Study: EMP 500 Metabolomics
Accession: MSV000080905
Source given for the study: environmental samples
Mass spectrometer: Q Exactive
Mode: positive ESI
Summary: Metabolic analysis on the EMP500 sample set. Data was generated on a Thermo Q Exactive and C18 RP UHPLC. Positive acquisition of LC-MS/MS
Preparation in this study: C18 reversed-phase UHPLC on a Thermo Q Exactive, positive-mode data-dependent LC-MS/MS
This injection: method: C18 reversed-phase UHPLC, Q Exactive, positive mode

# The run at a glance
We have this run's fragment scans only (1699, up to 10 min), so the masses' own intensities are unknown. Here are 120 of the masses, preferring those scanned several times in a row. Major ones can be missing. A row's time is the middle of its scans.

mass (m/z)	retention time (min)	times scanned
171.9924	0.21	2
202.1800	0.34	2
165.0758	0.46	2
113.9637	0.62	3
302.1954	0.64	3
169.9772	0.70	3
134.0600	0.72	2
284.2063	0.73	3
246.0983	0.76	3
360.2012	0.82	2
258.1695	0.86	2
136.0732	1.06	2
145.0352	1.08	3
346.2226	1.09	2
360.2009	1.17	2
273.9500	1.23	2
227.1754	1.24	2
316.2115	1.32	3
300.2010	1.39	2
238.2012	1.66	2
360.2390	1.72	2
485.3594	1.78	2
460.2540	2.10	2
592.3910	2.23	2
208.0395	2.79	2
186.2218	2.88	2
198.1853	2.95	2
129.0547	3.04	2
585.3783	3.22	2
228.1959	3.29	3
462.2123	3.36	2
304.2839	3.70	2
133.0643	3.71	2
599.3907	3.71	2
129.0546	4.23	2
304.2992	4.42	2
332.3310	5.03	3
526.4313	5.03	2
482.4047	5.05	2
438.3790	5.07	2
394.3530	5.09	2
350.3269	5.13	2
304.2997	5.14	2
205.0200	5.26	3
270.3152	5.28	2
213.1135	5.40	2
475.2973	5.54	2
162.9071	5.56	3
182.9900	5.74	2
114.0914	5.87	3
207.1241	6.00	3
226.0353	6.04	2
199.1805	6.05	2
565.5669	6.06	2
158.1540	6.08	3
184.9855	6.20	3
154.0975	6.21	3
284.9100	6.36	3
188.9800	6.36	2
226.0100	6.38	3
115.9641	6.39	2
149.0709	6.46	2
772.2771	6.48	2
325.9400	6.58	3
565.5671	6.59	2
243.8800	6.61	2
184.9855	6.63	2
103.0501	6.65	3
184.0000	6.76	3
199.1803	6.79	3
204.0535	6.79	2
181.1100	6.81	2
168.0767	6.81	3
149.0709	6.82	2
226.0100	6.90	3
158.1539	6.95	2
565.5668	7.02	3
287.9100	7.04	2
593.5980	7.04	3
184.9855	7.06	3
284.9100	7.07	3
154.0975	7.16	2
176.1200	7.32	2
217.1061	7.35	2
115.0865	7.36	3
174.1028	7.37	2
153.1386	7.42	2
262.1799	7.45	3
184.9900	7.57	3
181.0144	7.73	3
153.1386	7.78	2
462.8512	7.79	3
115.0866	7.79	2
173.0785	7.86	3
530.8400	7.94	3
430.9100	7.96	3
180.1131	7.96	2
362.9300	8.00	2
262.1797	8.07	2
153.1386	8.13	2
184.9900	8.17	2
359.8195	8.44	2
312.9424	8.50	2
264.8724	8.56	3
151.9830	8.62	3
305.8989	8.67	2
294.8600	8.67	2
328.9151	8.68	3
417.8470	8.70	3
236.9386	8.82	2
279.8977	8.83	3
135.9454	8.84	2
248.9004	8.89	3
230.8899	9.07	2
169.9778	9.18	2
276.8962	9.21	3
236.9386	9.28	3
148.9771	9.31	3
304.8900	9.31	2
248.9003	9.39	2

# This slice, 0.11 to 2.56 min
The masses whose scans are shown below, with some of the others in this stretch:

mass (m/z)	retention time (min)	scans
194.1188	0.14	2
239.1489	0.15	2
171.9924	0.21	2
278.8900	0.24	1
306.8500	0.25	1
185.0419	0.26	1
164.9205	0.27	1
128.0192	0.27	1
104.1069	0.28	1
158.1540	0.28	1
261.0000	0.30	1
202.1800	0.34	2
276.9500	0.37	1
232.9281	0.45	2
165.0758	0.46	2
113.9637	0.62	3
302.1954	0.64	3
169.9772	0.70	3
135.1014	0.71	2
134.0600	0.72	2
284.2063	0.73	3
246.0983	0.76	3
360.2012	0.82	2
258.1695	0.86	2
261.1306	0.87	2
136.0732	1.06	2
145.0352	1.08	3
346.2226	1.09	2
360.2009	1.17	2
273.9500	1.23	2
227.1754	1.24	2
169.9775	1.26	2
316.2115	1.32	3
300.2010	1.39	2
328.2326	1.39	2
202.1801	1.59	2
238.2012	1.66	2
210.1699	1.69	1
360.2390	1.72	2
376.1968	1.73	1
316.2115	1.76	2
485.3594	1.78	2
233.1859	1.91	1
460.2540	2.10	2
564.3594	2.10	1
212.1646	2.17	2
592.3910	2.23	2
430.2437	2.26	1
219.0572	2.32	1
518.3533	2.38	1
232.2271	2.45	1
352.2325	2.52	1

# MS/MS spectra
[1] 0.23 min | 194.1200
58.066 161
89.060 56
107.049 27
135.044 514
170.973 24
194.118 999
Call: Ion C11H16NO2+, likely [M+H]+ of C11H15NO2; structure open.
Assigned peaks: m/z 58.066 C3H8N+; m/z 107.049 C7H7O+; m/z 135.044 C8H7O2+; m/z 194.118 precursor
Candidates for C11H15NO2 [M+H]+, with the chance of each: Butyl 4-aminobenzoate, CCCCOC(=O)c1ccc(N)cc1, p=20%; pentyl pyridine-4-carboxylate, CCCCCOC(=O)c1ccncc1, p=4%; something else, p=76%

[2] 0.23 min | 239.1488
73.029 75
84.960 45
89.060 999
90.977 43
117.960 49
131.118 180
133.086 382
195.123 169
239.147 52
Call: Likely pentaethylene glycol, OCCOCCOCCOCCOCCO (C10H22O6, [M+H]+).
Assigned peaks: m/z 73.029 C3H5O2+; m/z 89.060 C4H9O2+ from *CCOCCO; m/z 133.086 C6H13O3+ from *CCOCCOCCO; m/z 195.123 C8H19O5+; m/z 239.147 precursor
Candidates for C10H22O6 [M+H]+, with the chance of each: pentaethylene glycol, OCCOCCOCCOCCOCCO, p=85%; something else, p=15%

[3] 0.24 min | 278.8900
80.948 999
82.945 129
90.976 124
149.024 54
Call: Likely inorganic or metal-containing ion.

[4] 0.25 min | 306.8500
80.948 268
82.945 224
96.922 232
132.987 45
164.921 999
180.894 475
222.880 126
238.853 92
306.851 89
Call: Likely inorganic or metal-containing ion.

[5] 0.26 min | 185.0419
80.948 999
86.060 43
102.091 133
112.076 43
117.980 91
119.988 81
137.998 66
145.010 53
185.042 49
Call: Best ion formula, uncertain: C6H10NaO5+. This scan alone may not settle the call. Much of the strong signal is not assigned to this ion.

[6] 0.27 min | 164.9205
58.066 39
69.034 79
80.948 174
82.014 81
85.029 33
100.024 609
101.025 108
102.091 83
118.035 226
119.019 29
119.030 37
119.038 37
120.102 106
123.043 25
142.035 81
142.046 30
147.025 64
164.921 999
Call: Formula: undetermined. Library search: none.

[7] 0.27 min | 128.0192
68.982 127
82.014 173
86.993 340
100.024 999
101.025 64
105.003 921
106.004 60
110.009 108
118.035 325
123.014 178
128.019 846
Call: Probably not a sample metabolite as such: magnesium adduct ion, MgC3H6NO3+.

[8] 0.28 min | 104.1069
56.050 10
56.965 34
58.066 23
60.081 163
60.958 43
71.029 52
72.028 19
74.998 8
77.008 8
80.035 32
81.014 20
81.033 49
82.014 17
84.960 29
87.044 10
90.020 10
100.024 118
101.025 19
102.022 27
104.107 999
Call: Likely Choline, C[N+](C)(C)CCO (C5H14NO, [M]+).

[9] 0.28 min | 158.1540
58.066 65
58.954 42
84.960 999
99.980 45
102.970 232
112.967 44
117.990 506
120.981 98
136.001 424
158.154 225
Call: Best ion formula, uncertain: C9H20NO+. Much of the strong signal is not assigned to this ion.

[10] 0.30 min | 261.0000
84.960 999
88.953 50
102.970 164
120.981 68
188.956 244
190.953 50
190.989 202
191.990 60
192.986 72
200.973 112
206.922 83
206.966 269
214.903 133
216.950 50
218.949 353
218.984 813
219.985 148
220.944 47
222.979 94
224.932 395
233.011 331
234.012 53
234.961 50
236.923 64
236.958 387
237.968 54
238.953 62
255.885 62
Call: Likely inorganic or metal-containing ion.

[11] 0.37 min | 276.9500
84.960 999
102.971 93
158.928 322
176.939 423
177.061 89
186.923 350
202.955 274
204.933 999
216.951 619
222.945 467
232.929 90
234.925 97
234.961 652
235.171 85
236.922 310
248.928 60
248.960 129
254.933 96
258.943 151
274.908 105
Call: Likely inorganic or metal-containing ion.

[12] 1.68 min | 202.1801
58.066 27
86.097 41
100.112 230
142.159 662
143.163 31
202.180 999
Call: Ion C11H24NO2+, likely [M+H]+ of C11H23NO2; structure open. Likely class: Carboxylic acids and derivatives.
Assigned peaks: m/z 58.066 C3H8N+; m/z 86.097 C5H12N+; m/z 100.112 C6H14N+; m/z 142.159 C9H20N+; m/z 202.180 precursor

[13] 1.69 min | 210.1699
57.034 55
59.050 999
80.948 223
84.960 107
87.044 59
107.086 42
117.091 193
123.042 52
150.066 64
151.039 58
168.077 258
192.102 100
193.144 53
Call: Ion C9H24NO4+, likely [M+NH4]+ of C9H20O4; structure open. Likely class: Organooxygen compounds.
Assigned peaks: m/z 57.034 C3H5O+; m/z 59.050 C3H7O+; m/z 87.044 C4H7O2+; m/z 107.086 C8H11+; m/z 117.091 C6H13O2+; m/z 193.144 C9H21O4+
Candidates for C9H20O4 [M+NH4]+, with the chance of each: 2-[2-(2-hydroxypropoxy)propoxy]propan-1-ol, CC(O)COC(C)COC(C)CO, p=20%; something else, p=80%

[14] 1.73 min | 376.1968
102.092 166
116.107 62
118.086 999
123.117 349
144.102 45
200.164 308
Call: Ion formula C17H30NO8+; adduct and structure open.
Assigned peaks: m/z 102.092 C5H12NO+; m/z 116.107 C6H14NO+; m/z 118.086 C5H12NO2+; m/z 123.117 C9H15+; m/z 144.102 C7H14NO2+; m/z 200.164 C11H22NO2+

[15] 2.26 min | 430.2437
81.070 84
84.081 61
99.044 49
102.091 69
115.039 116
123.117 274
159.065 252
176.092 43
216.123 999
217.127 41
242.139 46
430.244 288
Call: Ion formula C21H36NO8+; adduct and structure open.
Assigned peaks: m/z 81.070 C6H9+; m/z 84.081 C5H10N+; m/z 99.044 C5H7O2+; m/z 102.091 C5H12NO+; m/z 115.039 C5H7O3+; m/z 123.117 C9H15+; m/z 159.065 C7H11O4+; m/z 176.092 C7H14NO4+; m/z 216.123 C10H18NO4+; m/z 242.139 C12H20NO4+; m/z 430.244 precursor

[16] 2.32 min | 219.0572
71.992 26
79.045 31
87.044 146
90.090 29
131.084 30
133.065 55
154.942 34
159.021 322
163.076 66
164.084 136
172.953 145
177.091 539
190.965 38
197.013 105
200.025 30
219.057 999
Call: Best ion formula, uncertain: C12H12O2P+. This spectrum alone may not be enough to confirm it.

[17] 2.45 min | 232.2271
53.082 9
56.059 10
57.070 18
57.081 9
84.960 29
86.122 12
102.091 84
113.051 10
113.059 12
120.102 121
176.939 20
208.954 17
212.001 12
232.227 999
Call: Best ion formula, uncertain: C13H30NO2+. Another ion of the same compound would help confirm this.
Assigned peaks: m/z 57.070 C4H9+; m/z 102.091 C5H12NO+; m/z 120.102 C5H14NO2+; m/z 232.227 precursor

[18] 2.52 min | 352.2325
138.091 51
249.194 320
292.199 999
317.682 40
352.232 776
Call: Best ion formula, uncertain: C16H34NO7+. Another ion of the same compound would help confirm this.

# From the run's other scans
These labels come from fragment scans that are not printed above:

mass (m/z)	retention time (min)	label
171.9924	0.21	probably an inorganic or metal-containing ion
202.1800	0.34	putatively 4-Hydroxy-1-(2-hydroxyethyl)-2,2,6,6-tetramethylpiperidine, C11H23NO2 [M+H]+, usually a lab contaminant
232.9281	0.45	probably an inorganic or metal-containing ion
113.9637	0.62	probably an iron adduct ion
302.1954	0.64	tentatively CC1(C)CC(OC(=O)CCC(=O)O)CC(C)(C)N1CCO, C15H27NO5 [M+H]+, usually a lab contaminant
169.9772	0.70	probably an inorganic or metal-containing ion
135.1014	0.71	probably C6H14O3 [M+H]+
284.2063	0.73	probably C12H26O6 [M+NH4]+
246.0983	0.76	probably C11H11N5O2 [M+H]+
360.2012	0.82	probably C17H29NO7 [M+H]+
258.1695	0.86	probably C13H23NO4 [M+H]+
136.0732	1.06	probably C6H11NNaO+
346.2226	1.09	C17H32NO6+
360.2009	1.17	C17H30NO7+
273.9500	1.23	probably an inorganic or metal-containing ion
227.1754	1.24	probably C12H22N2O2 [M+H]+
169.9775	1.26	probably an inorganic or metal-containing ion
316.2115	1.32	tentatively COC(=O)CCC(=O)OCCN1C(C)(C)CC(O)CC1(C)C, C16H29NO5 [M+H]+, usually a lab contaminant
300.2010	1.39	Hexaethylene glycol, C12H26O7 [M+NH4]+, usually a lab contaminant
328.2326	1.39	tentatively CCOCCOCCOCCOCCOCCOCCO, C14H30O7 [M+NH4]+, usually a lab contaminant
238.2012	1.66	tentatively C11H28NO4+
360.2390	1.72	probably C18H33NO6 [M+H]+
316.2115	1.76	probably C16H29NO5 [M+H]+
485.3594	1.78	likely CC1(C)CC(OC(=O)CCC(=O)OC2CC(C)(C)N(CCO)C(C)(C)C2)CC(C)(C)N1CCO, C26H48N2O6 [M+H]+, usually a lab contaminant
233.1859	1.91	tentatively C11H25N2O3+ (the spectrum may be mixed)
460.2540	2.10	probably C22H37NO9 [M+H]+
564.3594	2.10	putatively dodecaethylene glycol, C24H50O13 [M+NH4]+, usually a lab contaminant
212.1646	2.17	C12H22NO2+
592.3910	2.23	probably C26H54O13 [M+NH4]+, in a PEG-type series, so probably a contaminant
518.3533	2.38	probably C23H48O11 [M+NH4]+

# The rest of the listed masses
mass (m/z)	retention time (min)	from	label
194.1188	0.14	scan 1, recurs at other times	probably C11H15NO2 [M+H]+ (perhaps background, or a peak's tail)
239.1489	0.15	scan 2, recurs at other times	likely pentaethylene glycol, C10H22O6 [M+H]+, usually a lab contaminant (perhaps background, or a peak's tail)
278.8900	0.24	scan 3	probably an inorganic or metal-containing ion
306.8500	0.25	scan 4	probably an inorganic or metal-containing ion
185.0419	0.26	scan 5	tentatively C6H10NaO5+ (the spectrum may be mixed)
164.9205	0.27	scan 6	unknown
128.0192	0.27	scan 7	probably a magnesium adduct ion
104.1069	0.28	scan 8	likely Choline, C5H14NO [M]+
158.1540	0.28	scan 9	tentatively C9H20NO+ (the spectrum may be mixed)
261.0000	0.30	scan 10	probably an inorganic or metal-containing ion
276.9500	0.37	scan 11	probably an inorganic or metal-containing ion
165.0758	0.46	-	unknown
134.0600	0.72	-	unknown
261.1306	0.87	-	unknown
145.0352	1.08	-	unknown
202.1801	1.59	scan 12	probably C11H23NO2 [M+H]+
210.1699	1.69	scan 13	probably C9H20O4 [M+NH4]+
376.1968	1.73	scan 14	C17H30NO8+
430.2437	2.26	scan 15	C21H36NO8+
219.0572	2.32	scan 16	tentatively C12H12O2P+
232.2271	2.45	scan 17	tentatively C13H30NO2+
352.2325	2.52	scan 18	tentatively C16H34NO7+